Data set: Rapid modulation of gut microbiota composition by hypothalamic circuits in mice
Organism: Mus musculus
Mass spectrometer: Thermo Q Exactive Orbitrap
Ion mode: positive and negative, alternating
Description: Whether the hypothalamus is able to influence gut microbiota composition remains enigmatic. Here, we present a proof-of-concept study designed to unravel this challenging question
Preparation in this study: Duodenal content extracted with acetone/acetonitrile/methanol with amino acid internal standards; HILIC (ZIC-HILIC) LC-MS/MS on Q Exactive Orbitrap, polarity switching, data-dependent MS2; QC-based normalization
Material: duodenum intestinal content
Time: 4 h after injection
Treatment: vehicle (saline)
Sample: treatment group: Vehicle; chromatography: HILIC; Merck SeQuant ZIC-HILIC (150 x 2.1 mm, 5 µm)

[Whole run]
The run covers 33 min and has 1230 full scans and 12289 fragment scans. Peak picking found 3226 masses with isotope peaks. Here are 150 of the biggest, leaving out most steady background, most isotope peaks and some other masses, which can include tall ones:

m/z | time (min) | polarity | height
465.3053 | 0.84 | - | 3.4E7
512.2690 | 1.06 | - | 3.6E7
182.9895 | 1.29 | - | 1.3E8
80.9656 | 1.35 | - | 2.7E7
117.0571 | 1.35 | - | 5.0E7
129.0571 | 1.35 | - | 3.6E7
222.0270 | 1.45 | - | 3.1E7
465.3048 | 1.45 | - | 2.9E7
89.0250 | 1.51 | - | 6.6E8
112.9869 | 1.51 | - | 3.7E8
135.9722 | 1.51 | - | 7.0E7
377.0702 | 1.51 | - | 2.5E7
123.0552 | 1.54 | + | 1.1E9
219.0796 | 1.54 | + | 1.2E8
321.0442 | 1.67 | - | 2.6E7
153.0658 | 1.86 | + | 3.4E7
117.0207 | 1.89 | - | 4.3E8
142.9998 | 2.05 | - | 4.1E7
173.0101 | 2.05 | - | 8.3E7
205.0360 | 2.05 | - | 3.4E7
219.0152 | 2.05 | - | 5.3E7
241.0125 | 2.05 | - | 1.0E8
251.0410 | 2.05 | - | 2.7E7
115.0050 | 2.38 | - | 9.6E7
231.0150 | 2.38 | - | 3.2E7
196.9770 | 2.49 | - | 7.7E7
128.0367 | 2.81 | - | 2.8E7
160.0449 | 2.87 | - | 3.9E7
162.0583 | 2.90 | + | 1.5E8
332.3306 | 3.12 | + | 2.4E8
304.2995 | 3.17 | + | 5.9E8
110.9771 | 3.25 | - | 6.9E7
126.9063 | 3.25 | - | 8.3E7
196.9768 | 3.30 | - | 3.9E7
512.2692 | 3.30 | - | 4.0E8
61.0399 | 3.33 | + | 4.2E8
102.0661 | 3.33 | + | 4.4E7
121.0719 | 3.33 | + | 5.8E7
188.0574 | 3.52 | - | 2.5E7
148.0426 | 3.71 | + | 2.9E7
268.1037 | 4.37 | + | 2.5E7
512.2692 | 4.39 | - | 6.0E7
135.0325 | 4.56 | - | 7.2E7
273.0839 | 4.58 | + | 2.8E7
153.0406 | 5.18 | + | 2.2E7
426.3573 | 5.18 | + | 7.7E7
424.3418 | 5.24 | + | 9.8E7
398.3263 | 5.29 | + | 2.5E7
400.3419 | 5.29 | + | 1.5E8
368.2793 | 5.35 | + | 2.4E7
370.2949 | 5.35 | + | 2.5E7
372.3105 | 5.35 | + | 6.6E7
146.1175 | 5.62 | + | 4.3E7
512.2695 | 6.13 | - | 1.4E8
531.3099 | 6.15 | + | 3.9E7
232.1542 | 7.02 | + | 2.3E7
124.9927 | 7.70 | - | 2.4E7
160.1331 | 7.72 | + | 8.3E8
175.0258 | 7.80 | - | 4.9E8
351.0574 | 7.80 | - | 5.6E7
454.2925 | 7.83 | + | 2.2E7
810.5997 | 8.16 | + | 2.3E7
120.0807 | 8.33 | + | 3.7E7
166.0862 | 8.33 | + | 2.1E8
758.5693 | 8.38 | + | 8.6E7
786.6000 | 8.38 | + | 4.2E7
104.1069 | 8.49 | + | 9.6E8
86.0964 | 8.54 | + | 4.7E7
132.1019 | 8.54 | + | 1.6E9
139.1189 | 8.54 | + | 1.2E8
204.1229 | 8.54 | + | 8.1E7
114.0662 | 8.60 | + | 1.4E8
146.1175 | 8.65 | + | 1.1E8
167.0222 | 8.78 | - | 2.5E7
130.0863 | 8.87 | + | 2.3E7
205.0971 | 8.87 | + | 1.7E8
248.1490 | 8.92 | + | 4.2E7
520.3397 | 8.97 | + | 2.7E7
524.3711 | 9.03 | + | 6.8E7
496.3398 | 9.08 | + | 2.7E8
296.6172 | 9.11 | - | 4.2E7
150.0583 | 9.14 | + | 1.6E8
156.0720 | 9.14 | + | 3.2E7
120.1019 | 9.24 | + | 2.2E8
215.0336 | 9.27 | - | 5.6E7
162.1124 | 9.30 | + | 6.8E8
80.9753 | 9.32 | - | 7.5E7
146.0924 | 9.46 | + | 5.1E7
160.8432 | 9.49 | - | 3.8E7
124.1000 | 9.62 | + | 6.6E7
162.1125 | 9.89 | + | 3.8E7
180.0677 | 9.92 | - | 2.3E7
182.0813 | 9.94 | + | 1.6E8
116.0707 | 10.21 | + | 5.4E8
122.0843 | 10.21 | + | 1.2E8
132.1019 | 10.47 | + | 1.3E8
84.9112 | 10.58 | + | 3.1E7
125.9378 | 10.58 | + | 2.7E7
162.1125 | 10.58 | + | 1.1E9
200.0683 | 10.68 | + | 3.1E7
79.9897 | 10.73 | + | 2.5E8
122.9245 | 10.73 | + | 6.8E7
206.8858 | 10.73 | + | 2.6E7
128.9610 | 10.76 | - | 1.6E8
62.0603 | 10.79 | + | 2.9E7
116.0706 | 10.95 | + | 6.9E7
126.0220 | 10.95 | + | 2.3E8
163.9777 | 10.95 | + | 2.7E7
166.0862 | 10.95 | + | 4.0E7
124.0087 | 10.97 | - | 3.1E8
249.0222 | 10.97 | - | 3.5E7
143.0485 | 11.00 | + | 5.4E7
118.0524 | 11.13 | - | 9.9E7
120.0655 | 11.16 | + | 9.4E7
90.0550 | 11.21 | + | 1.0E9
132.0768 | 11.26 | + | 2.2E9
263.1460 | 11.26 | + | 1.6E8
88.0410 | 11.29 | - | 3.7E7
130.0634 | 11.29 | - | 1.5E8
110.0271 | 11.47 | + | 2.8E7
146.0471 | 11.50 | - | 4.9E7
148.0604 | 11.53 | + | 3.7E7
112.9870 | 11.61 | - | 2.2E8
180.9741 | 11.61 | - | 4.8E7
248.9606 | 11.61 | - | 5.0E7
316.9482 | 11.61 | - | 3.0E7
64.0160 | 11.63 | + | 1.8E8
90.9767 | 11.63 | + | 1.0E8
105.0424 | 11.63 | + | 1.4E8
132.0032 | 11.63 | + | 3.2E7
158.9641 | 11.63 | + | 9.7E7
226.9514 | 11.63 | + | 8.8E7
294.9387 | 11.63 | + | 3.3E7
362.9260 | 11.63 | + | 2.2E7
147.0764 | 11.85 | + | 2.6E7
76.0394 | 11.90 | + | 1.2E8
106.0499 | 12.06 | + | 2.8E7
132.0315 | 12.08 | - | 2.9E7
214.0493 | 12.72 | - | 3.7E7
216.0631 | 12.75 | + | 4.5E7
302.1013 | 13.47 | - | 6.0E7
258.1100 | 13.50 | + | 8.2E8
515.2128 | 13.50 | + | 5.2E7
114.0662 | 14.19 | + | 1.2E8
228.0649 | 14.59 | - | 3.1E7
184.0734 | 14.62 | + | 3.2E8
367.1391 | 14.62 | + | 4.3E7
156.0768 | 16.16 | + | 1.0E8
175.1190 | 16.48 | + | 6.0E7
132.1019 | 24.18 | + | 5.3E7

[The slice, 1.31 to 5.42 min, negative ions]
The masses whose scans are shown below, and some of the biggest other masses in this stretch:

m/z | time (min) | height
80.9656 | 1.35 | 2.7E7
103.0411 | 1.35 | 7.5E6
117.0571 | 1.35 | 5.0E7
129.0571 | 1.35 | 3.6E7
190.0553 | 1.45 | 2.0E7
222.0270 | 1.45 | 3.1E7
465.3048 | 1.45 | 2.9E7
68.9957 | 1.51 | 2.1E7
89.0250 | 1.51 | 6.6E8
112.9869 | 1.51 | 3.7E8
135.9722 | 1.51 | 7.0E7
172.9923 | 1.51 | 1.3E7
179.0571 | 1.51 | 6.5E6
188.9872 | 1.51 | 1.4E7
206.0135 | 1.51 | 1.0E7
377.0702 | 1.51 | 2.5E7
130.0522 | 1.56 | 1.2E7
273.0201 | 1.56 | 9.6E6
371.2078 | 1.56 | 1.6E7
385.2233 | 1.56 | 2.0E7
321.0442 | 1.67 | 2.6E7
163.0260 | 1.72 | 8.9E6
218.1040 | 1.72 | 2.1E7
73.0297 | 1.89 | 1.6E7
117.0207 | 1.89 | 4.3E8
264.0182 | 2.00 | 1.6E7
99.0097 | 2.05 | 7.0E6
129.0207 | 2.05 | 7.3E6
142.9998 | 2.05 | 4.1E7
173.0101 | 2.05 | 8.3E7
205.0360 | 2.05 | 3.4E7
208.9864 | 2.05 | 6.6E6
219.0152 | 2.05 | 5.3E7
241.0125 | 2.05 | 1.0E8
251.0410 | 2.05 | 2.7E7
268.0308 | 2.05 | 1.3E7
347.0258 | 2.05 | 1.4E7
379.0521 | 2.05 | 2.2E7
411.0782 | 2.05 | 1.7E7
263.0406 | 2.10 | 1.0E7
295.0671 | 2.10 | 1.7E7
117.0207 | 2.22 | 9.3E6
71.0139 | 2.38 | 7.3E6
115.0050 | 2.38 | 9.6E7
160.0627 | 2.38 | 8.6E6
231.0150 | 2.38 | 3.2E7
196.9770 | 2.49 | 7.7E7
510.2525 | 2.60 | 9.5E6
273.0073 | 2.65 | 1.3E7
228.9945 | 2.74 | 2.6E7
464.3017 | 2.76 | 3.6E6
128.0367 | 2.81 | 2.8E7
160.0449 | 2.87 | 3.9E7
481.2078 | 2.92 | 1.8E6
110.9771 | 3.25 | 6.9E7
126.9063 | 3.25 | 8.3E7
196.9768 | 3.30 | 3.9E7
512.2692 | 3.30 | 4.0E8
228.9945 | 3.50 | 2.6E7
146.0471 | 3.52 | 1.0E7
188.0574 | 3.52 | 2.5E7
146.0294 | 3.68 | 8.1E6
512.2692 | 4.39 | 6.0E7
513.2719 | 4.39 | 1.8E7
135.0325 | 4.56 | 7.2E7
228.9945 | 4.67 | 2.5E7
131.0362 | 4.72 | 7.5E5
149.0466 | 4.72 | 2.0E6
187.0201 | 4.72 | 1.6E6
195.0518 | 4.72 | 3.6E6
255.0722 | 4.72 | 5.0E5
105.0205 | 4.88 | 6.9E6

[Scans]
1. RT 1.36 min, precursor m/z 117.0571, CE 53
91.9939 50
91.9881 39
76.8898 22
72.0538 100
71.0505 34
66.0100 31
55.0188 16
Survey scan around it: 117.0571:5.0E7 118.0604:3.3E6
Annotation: Mass differences fit CH2O2 to 71.0505. Small ions: 71.0505 C4H7O-, 55.0188 C3H3O-.

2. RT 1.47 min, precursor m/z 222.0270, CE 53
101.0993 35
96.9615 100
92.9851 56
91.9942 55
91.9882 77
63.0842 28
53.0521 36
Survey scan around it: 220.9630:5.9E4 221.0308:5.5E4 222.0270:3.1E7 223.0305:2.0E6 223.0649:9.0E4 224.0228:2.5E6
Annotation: Composition C7H12NO3S2-; not identified further. This scan alone may not settle the call. Some main peaks are unassigned, so the spectrum may be mixed.

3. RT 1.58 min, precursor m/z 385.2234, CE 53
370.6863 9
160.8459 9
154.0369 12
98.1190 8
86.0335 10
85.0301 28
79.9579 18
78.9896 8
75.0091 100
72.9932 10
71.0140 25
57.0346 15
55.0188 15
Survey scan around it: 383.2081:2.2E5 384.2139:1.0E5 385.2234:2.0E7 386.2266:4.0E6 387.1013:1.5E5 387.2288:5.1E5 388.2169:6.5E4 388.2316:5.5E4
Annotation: Best ion formula, uncertain: C20H33O7-.
Assigned peaks:
- 55.0188 = C3H3O-
- 57.0346 = C3H5O-
- 71.0140 = C3H3O2-
- 72.9932 = C2HO3-
- 75.0091 = C2H3O3-
- 85.0301 = C4H5O2-

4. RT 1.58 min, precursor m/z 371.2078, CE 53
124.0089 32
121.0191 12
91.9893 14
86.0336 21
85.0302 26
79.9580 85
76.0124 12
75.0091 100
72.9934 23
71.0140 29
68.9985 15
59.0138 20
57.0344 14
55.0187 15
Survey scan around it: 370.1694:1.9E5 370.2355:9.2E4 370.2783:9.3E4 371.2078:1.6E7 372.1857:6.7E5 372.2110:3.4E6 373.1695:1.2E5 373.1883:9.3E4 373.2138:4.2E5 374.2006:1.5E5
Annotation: Best ion formula, uncertain: C19H31O7-. This scan alone may not settle the call.
Assigned peaks:
- 55.0187 = C3H3O-
- 57.0344 = C3H5O-
- 59.0138 = C2H3O2-
- 68.9985 = C3HO2-
- 71.0140 = C3H3O2-
- 72.9934 = C2HO3-
- 75.0091 = C2H3O3-
- 85.0302 = C4H5O2-

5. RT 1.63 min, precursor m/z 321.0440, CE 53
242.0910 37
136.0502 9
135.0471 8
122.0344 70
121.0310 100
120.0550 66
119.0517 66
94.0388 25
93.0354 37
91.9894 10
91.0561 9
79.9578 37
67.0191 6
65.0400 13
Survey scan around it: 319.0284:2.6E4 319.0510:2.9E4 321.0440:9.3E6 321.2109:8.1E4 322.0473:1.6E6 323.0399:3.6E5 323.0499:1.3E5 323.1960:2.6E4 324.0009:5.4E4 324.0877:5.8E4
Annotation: Likely formula C15H14O6S ([M-H]-, ion C15H13O6S-).

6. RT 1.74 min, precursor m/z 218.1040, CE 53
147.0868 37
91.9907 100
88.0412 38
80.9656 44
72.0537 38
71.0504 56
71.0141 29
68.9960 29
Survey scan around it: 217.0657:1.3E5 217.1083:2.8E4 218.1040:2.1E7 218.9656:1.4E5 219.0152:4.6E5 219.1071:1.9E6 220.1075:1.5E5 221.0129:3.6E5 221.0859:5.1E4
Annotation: Likely formula C9H17NO5 ([M-H]-, ion C9H16NO5-).
Possible structures for C9H17NO5 [M-H]- (probability):
- pantothenic acid, CC(C)(CO)C(O)C(=O)NCCC(=O)O (0.28)
- other (0.72)
Assigned peaks:
- 71.0141 = C3H3O2-
- 71.0504 = C4H7O-
- 88.0412 = C3H6NO2-

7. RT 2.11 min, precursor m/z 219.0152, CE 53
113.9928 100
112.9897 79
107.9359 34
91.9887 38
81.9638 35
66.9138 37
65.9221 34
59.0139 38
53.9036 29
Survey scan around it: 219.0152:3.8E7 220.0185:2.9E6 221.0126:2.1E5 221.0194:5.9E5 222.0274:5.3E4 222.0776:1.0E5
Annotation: Composition C7H7O8-; not identified further. This scan alone may not settle the call. Some main peaks are unassigned, so the spectrum may be mixed.

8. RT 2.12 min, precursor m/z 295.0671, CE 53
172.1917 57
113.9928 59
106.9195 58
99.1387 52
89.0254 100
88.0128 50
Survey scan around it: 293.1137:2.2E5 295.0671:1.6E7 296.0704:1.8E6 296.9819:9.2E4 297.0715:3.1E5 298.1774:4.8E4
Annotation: Best ion formula, uncertain: C10H15O10-. This scan alone may not settle the call. Some main peaks are unassigned, so the spectrum may be mixed.

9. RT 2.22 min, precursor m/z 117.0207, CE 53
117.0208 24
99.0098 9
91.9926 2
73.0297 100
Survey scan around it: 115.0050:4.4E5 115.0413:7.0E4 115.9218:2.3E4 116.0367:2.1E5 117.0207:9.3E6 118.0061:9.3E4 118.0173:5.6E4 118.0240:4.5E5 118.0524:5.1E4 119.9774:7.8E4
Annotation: Best ion formula, uncertain: C5HN4-. Another ion of the same compound would help confirm this.

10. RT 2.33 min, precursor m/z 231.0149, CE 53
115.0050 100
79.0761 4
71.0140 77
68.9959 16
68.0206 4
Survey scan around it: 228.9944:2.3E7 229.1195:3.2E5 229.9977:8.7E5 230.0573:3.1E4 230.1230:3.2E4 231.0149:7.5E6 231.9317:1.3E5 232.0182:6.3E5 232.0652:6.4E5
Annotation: Best ion formula, uncertain: C8H7O8-.

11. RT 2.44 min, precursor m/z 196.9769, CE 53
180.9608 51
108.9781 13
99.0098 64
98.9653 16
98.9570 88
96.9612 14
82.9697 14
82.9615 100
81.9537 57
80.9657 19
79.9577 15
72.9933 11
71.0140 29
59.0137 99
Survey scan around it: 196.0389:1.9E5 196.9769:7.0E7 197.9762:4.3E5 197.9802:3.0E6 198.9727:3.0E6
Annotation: Small ions: 72.9933 C2HO3-, 71.0140 C3H3O2-, 59.0137 C2H3O2-.

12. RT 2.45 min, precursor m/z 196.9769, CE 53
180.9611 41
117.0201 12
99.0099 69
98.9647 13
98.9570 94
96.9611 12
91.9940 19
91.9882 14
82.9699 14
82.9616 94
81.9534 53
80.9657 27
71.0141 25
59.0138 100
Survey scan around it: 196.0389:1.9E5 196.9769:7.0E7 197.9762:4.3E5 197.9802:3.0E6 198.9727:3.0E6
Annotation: Mass differences fit SO3 to 117.0201. Small ions: 71.0141 C3H3O2-, 59.0138 C2H3O2-.

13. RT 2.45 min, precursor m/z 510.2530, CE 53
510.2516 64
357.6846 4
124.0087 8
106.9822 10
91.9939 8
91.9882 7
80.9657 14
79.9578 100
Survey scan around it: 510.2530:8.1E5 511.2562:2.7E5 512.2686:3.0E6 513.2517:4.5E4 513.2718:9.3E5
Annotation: Best ion formula, uncertain: C26H40NO7S-. Likely class: Steroids and steroid derivatives.
Assigned peaks:
- 80.9657 = HO3S-
- 510.2516 = precursor

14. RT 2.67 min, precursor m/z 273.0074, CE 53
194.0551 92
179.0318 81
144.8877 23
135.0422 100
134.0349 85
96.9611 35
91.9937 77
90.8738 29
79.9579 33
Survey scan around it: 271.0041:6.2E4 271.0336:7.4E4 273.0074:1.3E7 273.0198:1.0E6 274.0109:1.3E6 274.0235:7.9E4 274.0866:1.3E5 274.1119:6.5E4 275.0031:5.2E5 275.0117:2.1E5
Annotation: Best ion formula, uncertain: C10H9O7S-. Some main peaks are unassigned, so the spectrum may be mixed.

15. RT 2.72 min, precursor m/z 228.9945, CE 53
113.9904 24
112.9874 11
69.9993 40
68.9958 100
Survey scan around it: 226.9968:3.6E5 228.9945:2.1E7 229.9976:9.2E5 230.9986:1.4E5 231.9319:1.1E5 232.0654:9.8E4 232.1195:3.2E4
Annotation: Composition C4H3F6O4-; not identified further. Likely class: Organooxygen compounds. This scan alone may not settle the call.
Assigned peaks:
- 68.9958 = CF3-

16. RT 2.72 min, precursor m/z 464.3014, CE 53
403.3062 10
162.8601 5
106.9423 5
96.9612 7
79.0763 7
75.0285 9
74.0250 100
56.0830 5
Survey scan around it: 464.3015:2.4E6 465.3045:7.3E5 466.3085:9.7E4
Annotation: Likely formula C26H43NO6 ([M-H]-, ion C26H42NO6-). Likely class: Steroids and steroid derivatives. This scan alone may not settle the call.
Possible structures for C26H43NO6 [M-H]- (probability):
- CC(CCC(=O)NCC(=O)O)C1CCC2C3C(O)CC4CC(O)CCC4(C)C3CC(C)C12O (0.22)
- CC12CCC3C(CCC4CCC(O)C(O)C43C)C1CCC2C(CO)CCC(=O)NCC(=O)O (0.08)
- glycocholic acid, CC(CCC(=O)NCC(=O)O)C1CCC2C3C(O)CC4CC(O)CCC4(C)C3CC(O)C12C (0.08)
- glycohyocholic acid, CC(CCC(=O)NCC(=O)O)C1CCC2C3C(O)C(O)C4CC(O)CCC4(C)C3CCC12C (0.07)
- CC(CCC(=O)NCC(=O)O)C1CCC2C3(O)CCC4CC(O)CCC4(C)C3CC(O)C12C (0.04)
- other (0.51)
Assigned peaks:
- 74.0250 = C2H4NO2-

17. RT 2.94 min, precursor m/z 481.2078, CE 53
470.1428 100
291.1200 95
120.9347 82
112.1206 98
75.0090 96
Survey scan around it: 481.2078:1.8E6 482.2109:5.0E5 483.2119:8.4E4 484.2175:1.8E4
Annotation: Best ion formula, uncertain: C24H33O10-. This scan alone may not settle the call. Some main peaks are unassigned, so the spectrum may be mixed.

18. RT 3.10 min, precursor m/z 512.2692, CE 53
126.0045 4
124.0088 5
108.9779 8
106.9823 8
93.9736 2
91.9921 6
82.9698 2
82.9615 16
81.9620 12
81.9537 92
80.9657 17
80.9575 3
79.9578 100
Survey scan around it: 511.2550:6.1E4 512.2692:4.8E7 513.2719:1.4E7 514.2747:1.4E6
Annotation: Likely formula C26H43NO7S ([M-H]-, ion C26H42NO7S-). Some main peaks are unassigned, so the spectrum may be mixed.

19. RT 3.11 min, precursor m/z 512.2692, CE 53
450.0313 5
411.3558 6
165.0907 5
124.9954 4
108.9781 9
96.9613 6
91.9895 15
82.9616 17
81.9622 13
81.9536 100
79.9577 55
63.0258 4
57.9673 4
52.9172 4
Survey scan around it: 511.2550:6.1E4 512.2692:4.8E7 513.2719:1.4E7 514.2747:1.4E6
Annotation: Composition C26H42NO7S-; not identified further. This scan alone may not settle the call. Some main peaks are unassigned, so the spectrum may be mixed.

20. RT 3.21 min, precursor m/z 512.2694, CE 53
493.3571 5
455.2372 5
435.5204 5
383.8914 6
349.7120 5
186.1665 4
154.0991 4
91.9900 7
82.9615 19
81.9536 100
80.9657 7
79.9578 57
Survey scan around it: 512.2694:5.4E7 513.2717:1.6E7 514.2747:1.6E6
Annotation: Likely formula C26H43NO7S ([M-H]-, ion C26H42NO7S-). Some main peaks are unassigned, so the spectrum may be mixed.

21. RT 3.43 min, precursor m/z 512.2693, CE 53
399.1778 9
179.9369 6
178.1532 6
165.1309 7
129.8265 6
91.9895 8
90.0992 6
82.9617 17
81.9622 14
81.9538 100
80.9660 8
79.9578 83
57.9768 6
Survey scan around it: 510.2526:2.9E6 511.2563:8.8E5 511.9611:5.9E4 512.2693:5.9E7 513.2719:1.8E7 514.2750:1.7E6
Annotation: Likely formula C26H43NO7S ([M-H]-, ion C26H42NO7S-). Some main peaks are unassigned, so the spectrum may be mixed.

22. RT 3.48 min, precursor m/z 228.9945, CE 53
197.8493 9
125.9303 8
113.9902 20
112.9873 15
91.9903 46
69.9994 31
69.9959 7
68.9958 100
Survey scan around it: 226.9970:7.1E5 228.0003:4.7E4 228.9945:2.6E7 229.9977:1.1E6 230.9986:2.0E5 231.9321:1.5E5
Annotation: Composition C4H3F6O4-; not identified further. This scan alone may not settle the call.

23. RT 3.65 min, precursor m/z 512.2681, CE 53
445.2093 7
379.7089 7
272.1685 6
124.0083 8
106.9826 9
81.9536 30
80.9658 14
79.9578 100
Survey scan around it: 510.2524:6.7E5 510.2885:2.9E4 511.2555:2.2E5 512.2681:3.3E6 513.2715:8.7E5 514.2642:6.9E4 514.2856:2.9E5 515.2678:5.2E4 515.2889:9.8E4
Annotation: Likely formula C26H43NO7S ([M-H]-, ion C26H42NO7S-). Likely class: Steroids and steroid derivatives.
Possible structures for C26H43NO7S [M-H]- (probability):
- CC(C=CC(=O)NCCS(=O)(=O)O)C1CCC2C3C(O)C(O)C4CC(O)CCC4(C)C3CCC12C (0.15)
- CC(CCC(=O)NCCS(=O)(=O)O)C1CCC2C3C(O)C=C4CC(O)CCC4(C)C3CC(O)C12C (in silico) (0.03)
- other (0.82)
Assigned peaks:
- 80.9658 = HO3S-
- 124.0083 = C2H6NO3S-
- 272.1685 = C14H26NO2S-

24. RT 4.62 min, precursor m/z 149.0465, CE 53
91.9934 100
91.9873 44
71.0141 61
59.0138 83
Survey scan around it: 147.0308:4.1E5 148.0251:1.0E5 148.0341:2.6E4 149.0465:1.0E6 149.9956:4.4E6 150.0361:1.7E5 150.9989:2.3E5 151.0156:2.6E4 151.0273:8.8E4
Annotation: Best ion formula, uncertain: C5H9O5-.
Assigned peaks:
- 59.0138 = C2H3O2- (C3H6O3 lost)
- 71.0141 = C3H3O2- (C2H6O3 lost)

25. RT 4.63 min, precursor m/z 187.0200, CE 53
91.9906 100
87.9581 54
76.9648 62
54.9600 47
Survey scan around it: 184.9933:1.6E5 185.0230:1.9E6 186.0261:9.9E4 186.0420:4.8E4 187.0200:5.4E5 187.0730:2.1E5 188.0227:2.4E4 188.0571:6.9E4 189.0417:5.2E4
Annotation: Likely inorganic or metal-containing ion.

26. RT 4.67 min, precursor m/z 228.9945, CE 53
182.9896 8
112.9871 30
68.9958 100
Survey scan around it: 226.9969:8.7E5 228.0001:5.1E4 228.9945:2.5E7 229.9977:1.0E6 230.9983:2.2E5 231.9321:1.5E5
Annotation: Best ion formula, uncertain: C4H3F6O4-.
Assigned peaks:
- 68.9958 = CF3-
- 182.9896 = C3HF6O2- (CH2O2 lost)

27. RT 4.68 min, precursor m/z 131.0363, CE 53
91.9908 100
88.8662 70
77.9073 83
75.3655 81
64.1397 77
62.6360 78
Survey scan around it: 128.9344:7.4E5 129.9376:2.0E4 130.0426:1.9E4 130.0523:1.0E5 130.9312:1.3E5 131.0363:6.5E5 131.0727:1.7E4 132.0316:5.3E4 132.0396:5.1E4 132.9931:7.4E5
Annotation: Best ion formula, uncertain: C6H3N4-. Some main peaks are unassigned, so the spectrum may be mixed.

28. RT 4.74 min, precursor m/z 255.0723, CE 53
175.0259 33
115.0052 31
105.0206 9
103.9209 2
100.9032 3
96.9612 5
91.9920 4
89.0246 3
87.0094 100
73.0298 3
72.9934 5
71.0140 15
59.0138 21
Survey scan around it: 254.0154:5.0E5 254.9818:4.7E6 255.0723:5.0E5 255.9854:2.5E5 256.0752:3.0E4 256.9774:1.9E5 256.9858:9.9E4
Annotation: Best ion formula, uncertain: C8H15O9-. The spectrum may be mixed.
Assigned peaks:
- 59.0138 = C2H3O2-
- 71.0140 = C3H3O2-
- 72.9934 = C2HO3-
- 87.0094 = C3H3O3-
- 175.0259 = C6H7O6-

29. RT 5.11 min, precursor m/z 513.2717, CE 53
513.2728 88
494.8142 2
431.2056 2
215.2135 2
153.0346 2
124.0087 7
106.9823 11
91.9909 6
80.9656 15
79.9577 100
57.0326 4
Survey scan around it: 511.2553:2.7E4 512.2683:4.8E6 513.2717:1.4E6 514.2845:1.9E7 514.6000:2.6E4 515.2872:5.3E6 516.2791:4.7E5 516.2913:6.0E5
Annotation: Likely formula C26H43NO7S ([M-H]-, ion C26H42NO7S-). Likely class: Steroids and steroid derivatives. The selected precursor is its M+1 isotope peak.

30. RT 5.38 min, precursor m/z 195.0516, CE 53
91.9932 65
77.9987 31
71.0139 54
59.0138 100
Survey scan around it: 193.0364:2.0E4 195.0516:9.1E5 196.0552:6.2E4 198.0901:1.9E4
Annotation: Best ion formula, uncertain: C6H11O7-. This scan alone may not settle the call.
Assigned peaks:
- 59.0138 = C2H3O2-
- 71.0139 = C3H3O2-

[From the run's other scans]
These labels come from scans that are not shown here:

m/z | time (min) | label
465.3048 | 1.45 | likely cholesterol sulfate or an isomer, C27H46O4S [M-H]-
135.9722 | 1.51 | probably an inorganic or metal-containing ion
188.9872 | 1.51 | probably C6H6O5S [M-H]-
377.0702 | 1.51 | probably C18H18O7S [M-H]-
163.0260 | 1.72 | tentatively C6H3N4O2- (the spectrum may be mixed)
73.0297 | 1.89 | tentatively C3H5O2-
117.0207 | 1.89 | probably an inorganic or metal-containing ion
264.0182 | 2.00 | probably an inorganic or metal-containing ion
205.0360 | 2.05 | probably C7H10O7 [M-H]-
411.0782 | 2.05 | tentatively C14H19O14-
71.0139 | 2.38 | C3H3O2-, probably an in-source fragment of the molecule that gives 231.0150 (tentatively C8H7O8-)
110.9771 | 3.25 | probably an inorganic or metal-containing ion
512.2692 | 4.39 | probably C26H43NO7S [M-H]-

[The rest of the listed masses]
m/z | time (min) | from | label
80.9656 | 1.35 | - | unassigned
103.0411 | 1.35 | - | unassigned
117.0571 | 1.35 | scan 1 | unassigned
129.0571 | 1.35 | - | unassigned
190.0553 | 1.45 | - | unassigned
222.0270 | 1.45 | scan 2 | probably C7H12NO3S2- (the spectrum may be mixed)
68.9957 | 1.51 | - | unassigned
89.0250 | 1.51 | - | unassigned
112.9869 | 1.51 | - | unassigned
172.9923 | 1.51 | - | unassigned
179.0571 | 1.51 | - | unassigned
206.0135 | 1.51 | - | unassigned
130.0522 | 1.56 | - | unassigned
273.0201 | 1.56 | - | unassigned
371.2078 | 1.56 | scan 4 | tentatively C19H31O7-
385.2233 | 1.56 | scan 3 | tentatively C20H33O7-
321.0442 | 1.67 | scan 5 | probably C15H14O6S [M-H]-
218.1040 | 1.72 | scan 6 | probably C9H17NO5 [M-H]-
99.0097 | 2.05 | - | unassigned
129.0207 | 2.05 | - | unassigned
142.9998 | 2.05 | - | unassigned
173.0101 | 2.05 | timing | probably [M-H]- of the molecule that gives 219.0152 (C6H6O6)
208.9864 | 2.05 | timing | probably [M+Cl]- of the molecule that gives 219.0152 (C6H6O6)
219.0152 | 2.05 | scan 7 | probably C7H7O8- (the spectrum may be mixed), which with 173.0101, 208.9864 and 347.0258 fits [M+HCOO]- of C6H6O6
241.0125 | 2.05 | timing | probably [M+Cl]- of the molecule that gives 205.0360 (C7H10O7)
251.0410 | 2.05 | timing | probably [M+HCOO]- of the molecule that gives 205.0360 (C7H10O7)
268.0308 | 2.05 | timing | probably [M+NO3]- of the molecule that gives 205.0360 (C7H10O7)
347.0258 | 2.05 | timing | probably [2M-H]- of the molecule that gives 219.0152 (C6H6O6)
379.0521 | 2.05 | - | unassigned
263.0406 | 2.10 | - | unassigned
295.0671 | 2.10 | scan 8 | tentatively C10H15O10- (the spectrum may be mixed)
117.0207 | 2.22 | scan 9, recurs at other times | tentatively C5HN4- (perhaps background, or a peak's tail)
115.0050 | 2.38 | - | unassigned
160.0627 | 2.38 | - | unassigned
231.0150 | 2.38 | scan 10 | tentatively C8H7O8-
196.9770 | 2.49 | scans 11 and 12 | unassigned
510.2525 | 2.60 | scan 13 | tentatively C26H40NO7S-
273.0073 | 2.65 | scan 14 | tentatively C10H9O7S- (the spectrum may be mixed)
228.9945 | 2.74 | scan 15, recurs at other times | probably C4H3F6O4- (perhaps background, or a peak's tail)
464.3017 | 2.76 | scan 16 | probably C26H43NO6 [M-H]-
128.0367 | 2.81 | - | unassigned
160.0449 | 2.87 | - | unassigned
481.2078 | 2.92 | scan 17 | tentatively C24H33O10- (the spectrum may be mixed)
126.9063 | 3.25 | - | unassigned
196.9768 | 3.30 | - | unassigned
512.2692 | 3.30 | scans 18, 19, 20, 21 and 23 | probably C26H43NO7S [M-H]- (the spectrum may be mixed)
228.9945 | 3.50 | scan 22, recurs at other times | probably C4H3F6O4- (perhaps background, or a peak's tail)
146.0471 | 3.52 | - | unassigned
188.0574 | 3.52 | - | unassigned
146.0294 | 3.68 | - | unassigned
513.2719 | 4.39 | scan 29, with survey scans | probably an isotope peak of 512.2692
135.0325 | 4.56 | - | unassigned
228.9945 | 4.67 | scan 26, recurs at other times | tentatively C4H3F6O4- (perhaps background, or a peak's tail)
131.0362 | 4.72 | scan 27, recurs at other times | tentatively C6H3N4- (the spectrum may be mixed) (perhaps background, or a peak's tail)
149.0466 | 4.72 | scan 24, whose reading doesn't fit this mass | unassigned
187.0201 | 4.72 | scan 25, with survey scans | probably an isotope peak of 185.0231
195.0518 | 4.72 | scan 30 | tentatively C6H11O7-
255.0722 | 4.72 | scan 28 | tentatively C8H15O9- (the spectrum may be mixed)
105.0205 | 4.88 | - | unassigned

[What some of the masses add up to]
- At 2.05 min, 4 masses probably come from one molecule, C7H10O7: 205.0360 [M-H]-, 251.0410 [M+HCOO]-, 241.0125 [M+Cl]- and 268.0308 [M+NO3]-.
- At 2.05 min, 4 masses probably come from one molecule, C6H6O6: 219.0152 [M+HCOO]-, 173.0101 [M-H]-, 208.9864 [M+Cl]- and 347.0258 [2M-H]-.